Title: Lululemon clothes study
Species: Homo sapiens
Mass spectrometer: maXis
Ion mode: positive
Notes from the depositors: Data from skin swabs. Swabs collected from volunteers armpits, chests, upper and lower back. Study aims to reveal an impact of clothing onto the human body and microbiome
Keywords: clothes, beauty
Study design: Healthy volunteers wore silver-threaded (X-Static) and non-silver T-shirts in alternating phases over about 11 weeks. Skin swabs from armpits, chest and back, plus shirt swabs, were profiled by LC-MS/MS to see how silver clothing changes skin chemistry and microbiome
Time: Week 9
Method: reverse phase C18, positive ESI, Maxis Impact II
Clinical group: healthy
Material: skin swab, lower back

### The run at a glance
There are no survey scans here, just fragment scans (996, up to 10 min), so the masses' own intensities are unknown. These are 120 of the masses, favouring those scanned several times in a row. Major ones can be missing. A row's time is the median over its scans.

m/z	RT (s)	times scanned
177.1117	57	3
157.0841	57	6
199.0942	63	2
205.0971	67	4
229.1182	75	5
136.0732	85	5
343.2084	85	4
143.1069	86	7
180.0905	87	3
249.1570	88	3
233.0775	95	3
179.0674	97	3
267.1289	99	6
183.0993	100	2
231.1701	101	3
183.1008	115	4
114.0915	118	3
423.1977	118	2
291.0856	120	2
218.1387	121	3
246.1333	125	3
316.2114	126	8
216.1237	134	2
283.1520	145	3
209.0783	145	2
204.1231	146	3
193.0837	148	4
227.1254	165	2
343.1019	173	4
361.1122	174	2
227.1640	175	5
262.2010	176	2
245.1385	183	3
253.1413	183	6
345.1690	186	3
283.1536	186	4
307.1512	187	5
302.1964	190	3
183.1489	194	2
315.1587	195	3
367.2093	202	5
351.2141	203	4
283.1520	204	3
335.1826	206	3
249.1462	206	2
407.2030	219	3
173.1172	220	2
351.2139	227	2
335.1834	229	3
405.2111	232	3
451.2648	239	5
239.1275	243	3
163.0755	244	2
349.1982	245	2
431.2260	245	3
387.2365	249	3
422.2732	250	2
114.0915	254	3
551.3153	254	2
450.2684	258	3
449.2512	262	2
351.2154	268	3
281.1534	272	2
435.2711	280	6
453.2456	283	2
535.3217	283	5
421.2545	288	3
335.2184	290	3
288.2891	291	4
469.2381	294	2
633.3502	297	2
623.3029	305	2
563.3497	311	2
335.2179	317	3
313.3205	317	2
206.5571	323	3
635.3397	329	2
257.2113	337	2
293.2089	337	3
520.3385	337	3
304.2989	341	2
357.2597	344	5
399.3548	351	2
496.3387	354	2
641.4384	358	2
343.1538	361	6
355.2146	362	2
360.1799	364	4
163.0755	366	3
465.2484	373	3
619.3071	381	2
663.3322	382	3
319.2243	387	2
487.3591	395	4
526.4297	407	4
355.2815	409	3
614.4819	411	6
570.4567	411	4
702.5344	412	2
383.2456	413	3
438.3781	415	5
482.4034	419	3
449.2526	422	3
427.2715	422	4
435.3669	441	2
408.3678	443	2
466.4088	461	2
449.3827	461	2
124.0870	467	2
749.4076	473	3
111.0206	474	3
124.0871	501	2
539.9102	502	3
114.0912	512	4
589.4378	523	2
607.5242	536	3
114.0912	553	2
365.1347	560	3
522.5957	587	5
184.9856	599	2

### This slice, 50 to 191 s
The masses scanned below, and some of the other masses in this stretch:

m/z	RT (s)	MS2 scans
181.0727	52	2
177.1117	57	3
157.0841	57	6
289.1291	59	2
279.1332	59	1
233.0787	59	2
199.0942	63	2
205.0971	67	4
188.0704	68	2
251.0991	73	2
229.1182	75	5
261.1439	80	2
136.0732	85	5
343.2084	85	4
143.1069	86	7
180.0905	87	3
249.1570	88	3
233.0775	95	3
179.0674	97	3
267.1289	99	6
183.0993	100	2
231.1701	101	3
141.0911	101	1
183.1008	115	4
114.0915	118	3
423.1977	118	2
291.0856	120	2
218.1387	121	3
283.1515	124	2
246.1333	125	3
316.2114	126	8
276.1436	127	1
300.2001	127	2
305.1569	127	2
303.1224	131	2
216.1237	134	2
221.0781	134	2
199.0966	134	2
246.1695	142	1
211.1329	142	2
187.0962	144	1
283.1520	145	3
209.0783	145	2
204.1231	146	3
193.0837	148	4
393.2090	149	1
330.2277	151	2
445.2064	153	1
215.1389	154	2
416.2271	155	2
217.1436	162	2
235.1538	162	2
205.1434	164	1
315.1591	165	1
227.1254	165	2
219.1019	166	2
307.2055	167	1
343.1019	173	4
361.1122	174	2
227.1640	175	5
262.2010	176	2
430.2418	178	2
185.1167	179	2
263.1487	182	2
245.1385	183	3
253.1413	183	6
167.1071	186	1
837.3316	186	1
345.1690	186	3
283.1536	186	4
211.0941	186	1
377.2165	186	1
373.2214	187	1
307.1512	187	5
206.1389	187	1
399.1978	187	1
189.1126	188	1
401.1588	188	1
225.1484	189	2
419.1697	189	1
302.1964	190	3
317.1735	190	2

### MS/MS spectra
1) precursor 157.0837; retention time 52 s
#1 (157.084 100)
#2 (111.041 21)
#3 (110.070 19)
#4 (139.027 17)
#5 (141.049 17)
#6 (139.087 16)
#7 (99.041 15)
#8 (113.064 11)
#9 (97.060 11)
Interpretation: Tentative composition C6H14NaO3+. This scan alone may not settle the call.

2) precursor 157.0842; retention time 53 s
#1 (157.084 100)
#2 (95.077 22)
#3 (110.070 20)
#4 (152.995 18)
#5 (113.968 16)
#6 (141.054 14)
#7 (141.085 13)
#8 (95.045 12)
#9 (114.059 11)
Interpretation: Tentative composition C6H14NaO3+. This scan alone may not settle the call.

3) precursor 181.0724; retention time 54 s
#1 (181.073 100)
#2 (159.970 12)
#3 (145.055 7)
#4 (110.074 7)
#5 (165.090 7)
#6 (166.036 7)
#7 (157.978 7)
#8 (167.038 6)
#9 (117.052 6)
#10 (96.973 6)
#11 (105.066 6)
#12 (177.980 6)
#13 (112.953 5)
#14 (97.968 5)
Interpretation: Tentative composition C7H9N4O2+. This scan alone may not settle the call.

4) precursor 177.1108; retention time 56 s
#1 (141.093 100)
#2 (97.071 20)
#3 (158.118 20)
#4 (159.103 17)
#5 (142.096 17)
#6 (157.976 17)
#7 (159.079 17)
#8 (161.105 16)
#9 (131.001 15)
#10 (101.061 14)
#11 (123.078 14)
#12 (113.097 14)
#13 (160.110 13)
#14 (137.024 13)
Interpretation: Tentative composition C8H17O4+. This scan alone may not settle the call.

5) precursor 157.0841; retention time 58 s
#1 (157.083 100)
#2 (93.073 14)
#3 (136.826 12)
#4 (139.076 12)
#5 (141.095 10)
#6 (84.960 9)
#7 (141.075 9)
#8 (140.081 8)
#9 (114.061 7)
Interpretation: Tentative composition C6H14NaO3+. This scan alone may not settle the call.

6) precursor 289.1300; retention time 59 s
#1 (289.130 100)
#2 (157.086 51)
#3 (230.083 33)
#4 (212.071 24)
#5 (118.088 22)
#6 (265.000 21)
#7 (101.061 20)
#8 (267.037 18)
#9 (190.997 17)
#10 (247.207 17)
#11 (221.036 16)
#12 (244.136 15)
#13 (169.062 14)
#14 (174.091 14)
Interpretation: Losses from the precursor: C5H8O4 to 157.086. Low-mass fragments fit 118.088 C5H12NO2+. Tentative formulas, best first: C14H17N4O3+ 0.10.

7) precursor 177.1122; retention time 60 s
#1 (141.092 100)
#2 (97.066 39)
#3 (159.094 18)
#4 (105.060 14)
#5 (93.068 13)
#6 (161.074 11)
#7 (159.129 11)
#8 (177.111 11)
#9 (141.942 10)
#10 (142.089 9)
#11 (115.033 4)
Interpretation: Tentative composition C8H17O4+. Estimated probability 0.74.
Peak formulas, by exact mass:
- 177.111 = precursor
- 141.092 = C8H13O2+ (loss of 2 H2O)
- 97.066 = C6H9O+
Candidates for C8H16O4 [M+H]+, with the chance of each:
- 2,3,5,6-tetramethyl-1,4-dioxane-2,5-diol, CC1OC(C)(O)C(C)OC1(C)O, p=12%
- 5,7-dihydroxyoctanoic acid, CC(O)CC(O)CCCC(=O)O (in silico), p=4%
- 2-(hydroxymethyl)-2,4,5-trimethyloxolane-3,4-diol, CC1OC(C)(CO)C(O)C1(C)O, p=4%
- not listed, p=80%

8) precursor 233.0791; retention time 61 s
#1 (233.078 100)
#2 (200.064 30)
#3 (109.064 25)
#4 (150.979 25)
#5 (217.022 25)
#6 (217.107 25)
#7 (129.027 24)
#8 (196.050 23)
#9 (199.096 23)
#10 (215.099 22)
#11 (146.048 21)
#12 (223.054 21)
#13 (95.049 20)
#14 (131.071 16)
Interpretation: Tentative composition C11H14NaO4+. This ion alone may not settle the call.

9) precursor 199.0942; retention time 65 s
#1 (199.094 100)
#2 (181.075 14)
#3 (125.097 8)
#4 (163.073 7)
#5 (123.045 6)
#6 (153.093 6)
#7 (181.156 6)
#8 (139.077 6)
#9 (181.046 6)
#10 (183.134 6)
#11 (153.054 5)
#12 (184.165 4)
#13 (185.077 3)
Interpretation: Tentative composition C10H15O4+. This scan alone may not settle the call.

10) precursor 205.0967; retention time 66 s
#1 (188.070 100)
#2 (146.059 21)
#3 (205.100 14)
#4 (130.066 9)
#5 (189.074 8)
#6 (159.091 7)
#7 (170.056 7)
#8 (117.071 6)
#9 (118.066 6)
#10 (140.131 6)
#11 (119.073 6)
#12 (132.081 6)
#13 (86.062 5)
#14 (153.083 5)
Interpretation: [M+H]+ of C11H12N2O2; best candidate, uncertain: 2-(1H-indol-3-ylmethylamino)acetic acid, O=C(O)CNCc1c[nH]c2ccccc12. Estimated probability 0.54.
Peak formulas, by exact mass:
- 188.070 = C11H10NO2+ (loss of NH3)
- 159.091 = C10H11N2+ (loss of CH2O2)
- 146.059 = C9H8NO+ (loss of C2H5NO)
- 132.081 = C9H10N+ (loss of C2H3NO2)
- 130.066 = C9H8N+ (loss of C2H5NO2)
- 118.066 = C8H8N+ (loss of C3H5NO2)
- 117.071 = C9H9+ (loss of C2H4N2O2)
- 86.062 = C4H8NO+ (loss of C7H5NO)
Candidates for C11H12N2O2 [M+H]+, with the chance of each:
- 2-(1H-indol-3-ylmethylamino)acetic acid, O=C(O)CNCc1c[nH]c2ccccc12, p=54%
- Tryptophan, NC(Cc1c[nH]c2ccccc12)C(=O)O, p=9%
- not listed, p=37%

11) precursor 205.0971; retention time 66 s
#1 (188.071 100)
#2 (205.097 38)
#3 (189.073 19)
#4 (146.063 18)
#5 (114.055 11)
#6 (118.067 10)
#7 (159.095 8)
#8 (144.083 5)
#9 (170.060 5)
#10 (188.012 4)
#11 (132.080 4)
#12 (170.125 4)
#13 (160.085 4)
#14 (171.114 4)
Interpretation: Likely Tryptophan, NC(Cc1c[nH]c2ccccc12)C(=O)O (C11H12N2O2, [M+H]+). Estimated probability 0.80. Likely class: Indoles and derivatives.
Peak formulas, by exact mass:
- 205.097 = precursor
- 188.071 = C11H10NO2+ (loss of NH3)
- 170.060 = C11H8NO+ (loss of H2O + NH3)
- 132.080 = C9H10N+ (*Cc1c[nH]c2ccccc12)
- 118.067 = C8H8N+ (*c1c[nH]c2ccccc12)
- 114.055 = C5H8NO2+ (loss of C6H5N)
Candidates for C11H12N2O2 [M+H]+, with the chance of each:
- Tryptophan, NC(Cc1c[nH]c2ccccc12)C(=O)O, p=80%
- not listed, p=20%

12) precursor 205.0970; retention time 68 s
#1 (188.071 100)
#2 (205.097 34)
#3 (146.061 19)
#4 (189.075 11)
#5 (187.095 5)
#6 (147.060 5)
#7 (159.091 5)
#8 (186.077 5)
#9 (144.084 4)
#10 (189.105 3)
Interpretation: [M+H]+ of C11H12N2O2. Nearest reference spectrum Tryptophan, NC(Cc1c[nH]c2ccccc12)C(=O)O; the fit is partial, so an isomer is as likely. The spectrum does not separate it from O=C(O)CNCc1c[nH]c2ccccc12.
Peak formulas, by exact mass:
- 205.097 = precursor
- 188.071 = C11H10NO2+ (loss of NH3)
- 159.091 = C10H11N2+ (loss of CH2O2)
- 146.061 = C9H8NO+ (loss of C2H5NO)

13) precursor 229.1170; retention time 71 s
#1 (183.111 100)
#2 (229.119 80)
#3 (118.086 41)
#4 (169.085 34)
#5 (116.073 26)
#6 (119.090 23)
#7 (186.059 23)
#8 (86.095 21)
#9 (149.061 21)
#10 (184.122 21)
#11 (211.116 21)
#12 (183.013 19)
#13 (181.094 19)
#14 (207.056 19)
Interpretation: [M+H]+ of C10H16N2O4; a weak lead is Pyroglutamylvaline, CC(C)C(NC(=O)C1CCC(=O)N1)C(=O)O or something close to it. This scan alone may not settle the call. Estimated probability 0.52.
Peak formulas, by exact mass:
- 229.119 = precursor
- 183.111 = C9H15N2O2+ (loss of CH2O2)
- 169.085 = C9H13O3+ (loss of CH4N2O)
- 149.061 = C9H9O2+
- 118.086 = C5H12NO2+ (loss of C5H5NO2)
- 86.095 = C5H12N+ (loss of C5H5NO4)
Candidates for C10H16N2O4 [M+H]+, with the chance of each:
- Pyroglutamylvaline, CC(C)C(NC(=O)C1CCC(=O)N1)C(=O)O, p=35%
- not listed, p=65%

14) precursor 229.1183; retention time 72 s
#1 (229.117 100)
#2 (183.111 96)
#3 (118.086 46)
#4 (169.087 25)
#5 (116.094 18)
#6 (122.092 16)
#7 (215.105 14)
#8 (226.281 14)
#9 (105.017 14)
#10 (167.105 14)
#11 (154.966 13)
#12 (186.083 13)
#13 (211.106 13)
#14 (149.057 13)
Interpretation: Tentative composition C10H17N2O4+. Estimated probability 0.57.
Peak formulas, by exact mass:
- 229.117 = precursor
- 215.105 = C9H15N2O4+ (loss of CH2)
- 211.106 = C10H15N2O3+ (loss of H2O)
- 183.111 = C9H15N2O2+ (loss of CH2O2)
- 169.087 = C9H13O3+ (loss of CH4N2O)
- 149.057 = C4H9N2O4+ (loss of C6H8)
- 118.086 = C5H12NO2+ (loss of C5H5NO2)
- 105.017 = C3H5O4+ (loss of C7H12N2)
Candidates for C10H16N2O4 [M+H]+, with the chance of each:
- Pyroglutamylvaline, CC(C)C(NC(=O)C1CCC(=O)N1)C(=O)O, p=19%
- not listed, p=81%

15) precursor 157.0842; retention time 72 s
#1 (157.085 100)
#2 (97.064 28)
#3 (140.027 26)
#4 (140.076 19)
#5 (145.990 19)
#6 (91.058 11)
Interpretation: Ion formula C6H14NaO3+; adduct and structure open. This ion alone may not settle the call.

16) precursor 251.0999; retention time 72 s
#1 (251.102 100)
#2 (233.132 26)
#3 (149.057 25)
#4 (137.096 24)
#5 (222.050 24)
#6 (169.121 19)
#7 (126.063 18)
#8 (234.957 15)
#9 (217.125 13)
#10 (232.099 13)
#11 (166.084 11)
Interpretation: Appears at about the same time as scan 13, and the two masses fit one molecule, C10H16N2O4, as [M+H]+ there and [M+Na]+ here. That would make the ion C10H16N2NaO4+.

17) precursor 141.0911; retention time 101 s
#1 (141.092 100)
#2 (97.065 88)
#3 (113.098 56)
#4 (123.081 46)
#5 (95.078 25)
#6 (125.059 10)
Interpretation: Ion formula C8H13O2+; adduct and structure open. Estimated probability 0.99.
Peak formulas, by exact mass:
- 141.092 = precursor
- 125.059 = C7H9O2+ (loss of CH4)
- 123.081 = C8H11O+ (loss of H2O)
- 113.098 = C7H13O+ (loss of CO)
- 97.065 = C6H9O+ (loss of C2H4O)

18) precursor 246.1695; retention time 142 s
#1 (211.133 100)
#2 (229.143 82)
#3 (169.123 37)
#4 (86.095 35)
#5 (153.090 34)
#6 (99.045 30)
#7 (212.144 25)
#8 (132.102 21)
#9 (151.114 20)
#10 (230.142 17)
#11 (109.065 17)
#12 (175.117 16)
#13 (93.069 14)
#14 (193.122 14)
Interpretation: Ion formula C12H24NO4+; adduct and structure open. Estimated probability 0.98.
Peak formulas, by exact mass:
- 229.143 = C12H21O4+ (loss of NH3)
- 211.133 = C12H19O3+ (loss of H2O + NH3)
- 193.122 = C12H17O2+ (loss of 2 H2O + NH3)
- 169.123 = C10H17O2+ (loss of C2H7NO2)
- 153.090 = C9H13O2+
- 109.065 = C7H9O+
- 99.045 = C5H7O2+ (loss of C7H17NO2)
- 93.069 = C7H9+

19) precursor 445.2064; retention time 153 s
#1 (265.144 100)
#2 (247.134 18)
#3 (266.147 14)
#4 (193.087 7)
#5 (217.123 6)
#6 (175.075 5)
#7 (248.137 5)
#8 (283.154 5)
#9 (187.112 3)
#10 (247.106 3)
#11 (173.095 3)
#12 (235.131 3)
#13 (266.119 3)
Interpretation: Level 3: C21H32O10 | [M+H]+ | CC(C=CC1(O)C2(C)COC1(C)CC(OC1OC(CO)C(O)C(O)C1O)C2)=CC(=O)O or isomer.
Peak formulas, by exact mass:
- 265.144 = C15H21O4+ (loss of C6H12O6)
- 247.134 = C15H19O3+ (loss of C6H14O7)
- 235.131 = C14H19O3+
- 217.123 = C14H17O2+
- 193.087 = C11H13O3+
- 187.112 = C13H15O+

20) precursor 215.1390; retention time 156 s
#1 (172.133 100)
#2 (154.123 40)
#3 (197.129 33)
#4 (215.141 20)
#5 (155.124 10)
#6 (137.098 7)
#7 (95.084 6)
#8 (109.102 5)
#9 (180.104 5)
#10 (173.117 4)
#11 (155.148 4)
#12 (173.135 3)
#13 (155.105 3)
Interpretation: Ion formula C10H19N2O3+; adduct and structure open. Estimated probability 1.00.
Peak formulas, by exact mass:
- 215.141 = precursor
- 197.129 = C10H17N2O2+ (loss of H2O)
- 172.133 = C9H18NO2+ (loss of HNCO)
- 154.123 = C9H16NO+ (loss of CH3NO2)
- 137.098 = C9H13O+ (loss of CH6N2O2)
- 109.102 = C8H13+ (loss of C2H6N2O3)
- 95.084 = C7H11+ (loss of C3H8N2O3)

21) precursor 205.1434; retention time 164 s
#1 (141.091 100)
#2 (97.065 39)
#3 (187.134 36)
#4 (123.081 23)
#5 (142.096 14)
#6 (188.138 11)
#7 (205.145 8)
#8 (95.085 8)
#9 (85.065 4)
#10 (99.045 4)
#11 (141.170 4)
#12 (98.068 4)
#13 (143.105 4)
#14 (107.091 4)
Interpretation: Ion C10H21O4+, likely [M+H]+ of C10H20O4; structure open. Estimated probability 0.92.
Peak formulas, by exact mass:
- 205.145 = precursor
- 187.134 = C10H19O3+ (loss of H2O)
- 141.091 = C8H13O2+
- 123.081 = C8H11O+
- 99.045 = C5H7O2+
- 97.065 = C6H9O+
- 95.085 = C7H11+
- 85.065 = C5H9O+ (loss of C5H12O3)

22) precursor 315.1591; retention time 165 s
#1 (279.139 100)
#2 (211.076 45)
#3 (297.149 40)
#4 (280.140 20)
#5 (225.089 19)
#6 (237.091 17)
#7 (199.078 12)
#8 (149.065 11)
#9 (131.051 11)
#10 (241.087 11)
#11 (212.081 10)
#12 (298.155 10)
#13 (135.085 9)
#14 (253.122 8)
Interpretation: Ion formula C19H23O4+; adduct and structure open. Estimated probability 1.00.
Peak formulas, by exact mass:
- 297.149 = C19H21O3+ (loss of H2O)
- 279.139 = C19H19O2+ (loss of 2 H2O)
- 253.122 = C17H17O2+ (loss of C2H6O2)
- 241.087 = C15H13O3+ (loss of C4H10O)
- 237.091 = C16H13O2+
- 225.089 = C15H13O2+ (loss of C4H10O2)
- 211.076 = C14H11O2+ (loss of C5H12O2)
- 199.078 = C13H11O2+ (loss of C6H12O2)
- 131.051 = C9H7O+ (loss of C10H16O3)

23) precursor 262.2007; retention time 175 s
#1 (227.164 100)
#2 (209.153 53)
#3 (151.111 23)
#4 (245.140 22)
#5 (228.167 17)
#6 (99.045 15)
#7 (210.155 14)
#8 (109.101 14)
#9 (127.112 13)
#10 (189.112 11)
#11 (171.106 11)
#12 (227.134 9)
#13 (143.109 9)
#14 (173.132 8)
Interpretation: Ion C13H28NO4+, likely [M+NH4]+ of C13H24O4; structure open. Estimated probability 0.93.
Peak formulas, by exact mass:
- 227.164 = C13H23O3+ (loss of H2O + NH3)
- 209.153 = C13H21O2+ (loss of 2 H2O + NH3)
- 189.112 = C9H17O4+ (loss of C4H11N)
- 173.132 = C13H17+
- 151.111 = C10H15O+
- 127.112 = C8H15O+ (loss of C5H13NO3)
- 109.101 = C8H13+
- 99.045 = C5H7O2+

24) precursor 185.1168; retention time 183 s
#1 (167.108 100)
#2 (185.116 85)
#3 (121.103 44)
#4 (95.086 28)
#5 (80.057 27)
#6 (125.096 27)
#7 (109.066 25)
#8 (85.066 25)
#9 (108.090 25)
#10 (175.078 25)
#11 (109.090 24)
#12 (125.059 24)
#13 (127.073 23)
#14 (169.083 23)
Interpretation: Ion formula C10H17O3+; adduct and structure open. Estimated probability 0.94.
Peak formulas, by exact mass:
- 185.116 = precursor
- 167.108 = C10H15O2+ (loss of H2O)
- 125.096 = C8H13O+ (loss of C2H4O2)
- 125.059 = C7H9O2+ (loss of C3H8O)
- 121.103 = C9H13+ (loss of CH2O2 + H2O)
- 109.066 = C7H9O+ (loss of C3H8O2)
- 95.086 = C7H11+ (loss of C3H6O3)
- 85.066 = C5H9O+ (loss of C5H8O2)

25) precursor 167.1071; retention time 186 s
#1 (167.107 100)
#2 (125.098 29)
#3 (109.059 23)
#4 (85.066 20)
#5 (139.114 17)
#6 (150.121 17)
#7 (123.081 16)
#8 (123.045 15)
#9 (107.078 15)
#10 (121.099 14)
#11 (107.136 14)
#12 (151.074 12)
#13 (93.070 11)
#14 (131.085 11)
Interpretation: Tentative composition C10H15O2+. Estimated probability 0.86.
Peak formulas, by exact mass:
- 167.107 = precursor
- 151.074 = C9H11O2+ (loss of CH4)
- 131.085 = C10H11+ (loss of 2 H2O)
- 125.098 = C8H13O+ (loss of C2H2O)
- 123.081 = C8H11O+ (loss of C2H4O)
- 123.045 = C7H7O2+ (loss of C3H8)
- 93.070 = C7H9+ (loss of C3H6O2)
- 85.066 = C5H9O+ (loss of C5H6O)
Candidates for C10H14O2 [M+H]+, with the chance of each:
- 2-(4-methyl-6-oxocyclohexen-1-yl)propanal, CC1CC=C(C(C)C=O)C(=O)C1, p=14%
- 2-hydroxy-4,4,6-trimethylcyclohexa-2,5-diene-1-carbaldehyde, CC1=CC(C)(C)C=C(O)C1C=O, p=9%
- 3-prop-1-en-2-yl-2-propyl-2H-furan-5-one, C=C(C)C1=CC(=O)OC1CCC, p=6%
- 2-butyl-3-ethenyl-2H-furan-5-one, C=CC1=CC(=O)OC1CCCC, p=4%
- not listed, p=67%

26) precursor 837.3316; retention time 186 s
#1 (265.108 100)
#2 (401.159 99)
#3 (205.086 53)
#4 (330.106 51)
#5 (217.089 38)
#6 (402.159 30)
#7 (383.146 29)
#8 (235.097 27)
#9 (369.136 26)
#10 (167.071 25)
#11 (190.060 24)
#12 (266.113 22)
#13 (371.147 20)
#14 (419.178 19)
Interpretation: Ion formula C44H53O16+; adduct and structure open. Estimated probability 1.00.
Peak formulas, by exact mass:
- 401.159 = C22H25O7+
- 265.108 = C14H17O5+
- 235.097 = C13H15O4+
- 205.086 = C12H13O3+
- 167.071 = C9H11O3+

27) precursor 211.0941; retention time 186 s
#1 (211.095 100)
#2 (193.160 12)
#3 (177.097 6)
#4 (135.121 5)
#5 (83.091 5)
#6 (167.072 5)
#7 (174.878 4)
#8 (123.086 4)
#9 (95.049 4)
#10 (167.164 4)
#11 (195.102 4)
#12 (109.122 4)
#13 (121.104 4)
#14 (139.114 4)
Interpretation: Tentative composition C11H15O4+. This scan alone may not settle the call.

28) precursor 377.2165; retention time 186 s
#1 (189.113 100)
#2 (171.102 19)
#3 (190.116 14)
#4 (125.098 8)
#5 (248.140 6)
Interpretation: Ion formula C18H33O8+; adduct and structure open. Estimated probability 1.00. Likely class: Fatty Acyls.
Peak formulas, by exact mass:
- 189.113 = C9H17O4+ (loss of C9H16O4)
- 171.102 = C9H15O3+
- 125.098 = C8H13O+

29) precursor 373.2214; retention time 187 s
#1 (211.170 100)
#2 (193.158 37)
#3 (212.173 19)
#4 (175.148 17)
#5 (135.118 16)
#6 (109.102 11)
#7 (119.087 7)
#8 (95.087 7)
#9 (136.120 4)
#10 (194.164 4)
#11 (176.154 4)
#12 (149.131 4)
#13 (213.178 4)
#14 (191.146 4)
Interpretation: [M+H]+ of C19H32O7; a weak lead is CC1=C(CCC(C)OC2OC(CO)C(O)C(O)C2O)C(C)(C)CC(=O)C1 or something close to it. Estimated probability 0.55.
Peak formulas, by exact mass:
- 211.170 = C13H23O2+ (loss of C6H10O5)
- 193.158 = C13H21O+ (loss of C6H12O6)
- 175.148 = C13H19+ (loss of C6H14O7)
- 135.118 = C10H15+
- 119.087 = C9H11+
- 109.102 = C8H13+
- 95.087 = C7H11+

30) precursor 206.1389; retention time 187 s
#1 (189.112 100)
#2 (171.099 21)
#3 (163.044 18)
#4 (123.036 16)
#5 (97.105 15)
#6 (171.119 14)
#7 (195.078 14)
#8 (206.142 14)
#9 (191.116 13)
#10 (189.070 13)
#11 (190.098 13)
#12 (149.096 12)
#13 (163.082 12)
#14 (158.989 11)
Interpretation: Ion formula C9H20NO4+; adduct and structure open. This scan alone may not settle the call.

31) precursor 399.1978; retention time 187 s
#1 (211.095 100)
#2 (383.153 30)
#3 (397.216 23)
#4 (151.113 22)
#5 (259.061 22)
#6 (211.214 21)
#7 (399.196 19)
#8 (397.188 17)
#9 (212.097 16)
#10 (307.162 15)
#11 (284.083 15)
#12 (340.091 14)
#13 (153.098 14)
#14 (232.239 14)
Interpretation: Ion formula C18H32NaO8+; adduct and structure open. This ion alone may not settle the call. Some main peaks are unassigned, so the spectrum may be mixed.

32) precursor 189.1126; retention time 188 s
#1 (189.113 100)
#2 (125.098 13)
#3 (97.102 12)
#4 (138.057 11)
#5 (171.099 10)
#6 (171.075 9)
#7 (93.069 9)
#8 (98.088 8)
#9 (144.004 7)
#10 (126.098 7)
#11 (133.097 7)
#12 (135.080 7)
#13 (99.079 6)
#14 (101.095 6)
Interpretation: Ion C9H17O4+, likely [M+H]+ of C9H16O4; structure open.

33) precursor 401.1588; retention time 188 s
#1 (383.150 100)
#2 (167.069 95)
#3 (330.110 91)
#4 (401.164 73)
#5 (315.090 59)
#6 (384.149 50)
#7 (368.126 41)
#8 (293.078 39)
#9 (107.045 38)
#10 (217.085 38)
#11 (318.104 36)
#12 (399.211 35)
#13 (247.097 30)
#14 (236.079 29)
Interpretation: Tentative composition C22H25O7+. This scan alone may not settle the call. Estimated probability 0.82.
Peak formulas, by exact mass:
- 401.164 = precursor
- 383.150 = C22H23O6+ (loss of H2O)
- 315.090 = C17H15O6+ (loss of C5H10O)
- 247.097 = C14H15O4+ (loss of C8H10O3)
- 217.085 = C13H13O3+ (loss of C9H12O4)
- 167.069 = C9H11O3+
Candidates for C22H24O7 [M+H]+, with the chance of each:
- Cc1c(O)c(C(=O)C(C)C)c2oc3c(C(=O)C(C)C)c(O)c(C)c(O)c3c2c1O, p=7%
- Cc1c(O)c(C(=O)C(C)C)c(O)c2c1oc1c(C)c(O)c(C(=O)C(C)C)c(O)c12, p=4%
- not listed, p=89%

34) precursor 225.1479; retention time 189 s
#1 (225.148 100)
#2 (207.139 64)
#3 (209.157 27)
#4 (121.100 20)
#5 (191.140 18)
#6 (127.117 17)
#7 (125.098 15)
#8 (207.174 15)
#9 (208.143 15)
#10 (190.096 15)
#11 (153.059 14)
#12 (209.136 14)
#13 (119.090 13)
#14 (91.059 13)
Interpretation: Tentative composition C13H21O3+.

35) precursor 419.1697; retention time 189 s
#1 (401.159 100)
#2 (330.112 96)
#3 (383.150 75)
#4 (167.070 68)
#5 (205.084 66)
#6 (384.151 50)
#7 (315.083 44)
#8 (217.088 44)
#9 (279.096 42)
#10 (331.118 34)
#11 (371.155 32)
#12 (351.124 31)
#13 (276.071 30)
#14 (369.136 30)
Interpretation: [M+H]+ of C22H26O8; probably syringaresinol, COc1cc(C2OCC3C(c4cc(OC)c(O)c(OC)c4)OCC23)cc(OC)c1O or a near isomer. Estimated probability 0.74.
Peak formulas, by exact mass:
- 401.159 = C22H25O7+ (loss of H2O)
- 383.150 = C22H23O6+ (loss of 2 H2O)
- 369.136 = C21H21O6+
- 351.124 = C21H19O5+
- 315.083 = C17H15O6+ (loss of C5H12O2)
- 217.088 = C13H13O3+
- 205.084 = C12H13O3+
- 167.070 = C9H11O3+
Candidates for C22H26O8 [M+H]+, with the chance of each:
- syringaresinol, COc1cc(C2OCC3C(c4cc(OC)c(O)c(OC)c4)OCC23)cc(OC)c1O, p=10%
- not listed, p=90%

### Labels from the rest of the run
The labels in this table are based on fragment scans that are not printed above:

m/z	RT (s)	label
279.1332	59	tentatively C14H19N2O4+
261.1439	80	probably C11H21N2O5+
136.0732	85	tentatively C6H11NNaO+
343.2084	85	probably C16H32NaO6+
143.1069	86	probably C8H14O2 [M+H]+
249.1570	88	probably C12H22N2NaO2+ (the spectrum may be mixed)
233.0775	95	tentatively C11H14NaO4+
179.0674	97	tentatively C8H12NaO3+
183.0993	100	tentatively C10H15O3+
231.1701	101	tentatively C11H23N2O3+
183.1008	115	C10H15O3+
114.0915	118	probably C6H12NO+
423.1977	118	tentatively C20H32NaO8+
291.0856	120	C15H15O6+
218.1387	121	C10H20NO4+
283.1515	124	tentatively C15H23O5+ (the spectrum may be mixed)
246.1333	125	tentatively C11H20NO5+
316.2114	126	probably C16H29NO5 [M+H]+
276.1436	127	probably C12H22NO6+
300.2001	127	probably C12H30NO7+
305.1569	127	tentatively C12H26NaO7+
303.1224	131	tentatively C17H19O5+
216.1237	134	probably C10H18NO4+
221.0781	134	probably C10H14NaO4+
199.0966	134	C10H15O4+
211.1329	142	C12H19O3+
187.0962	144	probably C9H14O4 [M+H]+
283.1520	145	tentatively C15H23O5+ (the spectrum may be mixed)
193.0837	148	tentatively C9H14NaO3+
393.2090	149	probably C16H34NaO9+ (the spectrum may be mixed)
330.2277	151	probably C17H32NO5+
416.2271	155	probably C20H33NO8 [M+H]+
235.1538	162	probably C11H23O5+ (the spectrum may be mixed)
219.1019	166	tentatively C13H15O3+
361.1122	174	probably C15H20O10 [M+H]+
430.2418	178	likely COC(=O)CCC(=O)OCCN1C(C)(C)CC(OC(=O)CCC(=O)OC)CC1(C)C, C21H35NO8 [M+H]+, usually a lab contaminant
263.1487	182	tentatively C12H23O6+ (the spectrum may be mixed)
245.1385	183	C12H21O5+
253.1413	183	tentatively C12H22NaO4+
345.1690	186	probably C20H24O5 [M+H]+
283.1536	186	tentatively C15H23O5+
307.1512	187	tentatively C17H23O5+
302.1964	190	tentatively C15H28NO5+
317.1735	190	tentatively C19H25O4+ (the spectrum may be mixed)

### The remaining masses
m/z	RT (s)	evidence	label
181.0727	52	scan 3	tentatively C7H9N4O2+
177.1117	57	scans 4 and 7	tentatively C8H17O4+
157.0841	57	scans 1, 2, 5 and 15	tentatively C6H14NaO3+
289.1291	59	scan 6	unknown
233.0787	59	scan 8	tentatively C11H14NaO4+
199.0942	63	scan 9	tentatively C10H15O4+
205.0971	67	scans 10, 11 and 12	likely Tryptophan, C11H12N2O2 [M+H]+
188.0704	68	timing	probably [M+H-NH3]+ of the molecule that gives 205.0971 (likely Tryptophan)
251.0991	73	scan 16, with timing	probably [M+Na]+ of the molecule that gives 229.1182 (tentatively Pyroglutamylvaline or an isomer)
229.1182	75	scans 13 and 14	tentatively Pyroglutamylvaline or an isomer, C10H16N2O4 [M+H]+
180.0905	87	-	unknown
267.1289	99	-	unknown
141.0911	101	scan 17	C8H13O2+
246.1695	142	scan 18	C12H24NO4+
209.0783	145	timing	probably [M+Na]+ of the molecule that gives 187.0962 (C9H14O4)
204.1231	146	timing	probably [M+NH4]+ of the molecule that gives 187.0962 (C9H14O4)
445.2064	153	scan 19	tentatively CC(C=CC1(O)C2(C)COC1(C)CC(OC1OC(CO)C(O)C(O)C1O)C2)=CC(=O)O or an isomer, C21H32O10 [M+H]+
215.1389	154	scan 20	C10H19N2O3+
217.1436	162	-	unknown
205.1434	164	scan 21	probably C10H20O4 [M+H]+
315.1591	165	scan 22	C19H23O4+
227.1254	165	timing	probably [M+Na]+ of the molecule that gives 205.1434 (C10H20O4)
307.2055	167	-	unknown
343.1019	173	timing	probably [M+H-H2O]+ of the molecule that gives 361.1122 (C15H20O10)
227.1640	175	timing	probably [M+H-H2O]+ of the molecule that gives 262.2010 (C13H24O4)
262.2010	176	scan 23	probably C13H24O4 [M+NH4]+
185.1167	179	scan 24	C10H17O3+
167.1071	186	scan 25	tentatively C10H15O2+
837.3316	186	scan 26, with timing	probably [2M+H]+ of the molecule that gives 419.1697 (likely syringaresinol or an isomer)
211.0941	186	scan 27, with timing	tentatively C11H15O4+, though it may just be [M+Na]+ of the molecule that gives 189.1126 (C9H16O4)
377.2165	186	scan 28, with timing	probably [2M+H]+ of the molecule that gives 189.1126 (C9H16O4)
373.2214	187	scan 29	tentatively CC1=C(CCC(C)OC2OC(CO)C(O)C(O)C2O)C(C)(C)CC(=O)C1 or an isomer, C19H32O7 [M+H]+
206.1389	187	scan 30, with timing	probably [M+NH4]+ of the molecule that gives 189.1126 (C9H16O4)
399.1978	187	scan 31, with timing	probably [2M+Na]+ of the molecule that gives 189.1126 (C9H16O4)
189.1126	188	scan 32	probably C9H16O4 [M+H]+
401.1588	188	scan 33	tentatively C22H25O7+
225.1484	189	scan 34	tentatively C13H21O3+
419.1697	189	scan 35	likely syringaresinol or an isomer, C22H26O8 [M+H]+

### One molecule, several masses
- At 67 s, 2 masses probably come from one molecule, likely Tryptophan (C11H12N2O2): 205.0971 [M+H]+ and 188.0704 [M+H-NH3]+.
- At 75 s, 2 masses probably come from one molecule, tentatively Pyroglutamylvaline or an isomer (C10H16N2O4): 229.1182 [M+H]+ and 251.0991 [M+Na]+.
- At 144 s, 3 masses probably come from one molecule, C9H14O4: 187.0962 [M+H]+, 209.0783 [M+Na]+ and 204.1231 [M+NH4]+.
- At 164 s, 2 masses probably come from one molecule, C10H20O4: 205.1434 [M+H]+ and 227.1254 [M+Na]+.
- At 174 s, 2 masses probably come from one molecule, C15H20O10: 361.1122 [M+H]+ and 343.1019 [M+H-H2O]+.
- At 176 s, 2 masses probably come from one molecule, C13H24O4: 262.2010 [M+NH4]+ and 227.1640 [M+H-H2O]+.
- At 188 s, 4 masses probably come from one molecule, C9H16O4: 189.1126 [M+H]+, 206.1389 [M+NH4]+, 377.2165 [2M+H]+ and 399.1978 [2M+Na]+.
- At 189 s, 2 masses probably come from one molecule, likely syringaresinol or an isomer (C22H26O8): 419.1697 [M+H]+ and 837.3316 [2M+H]+.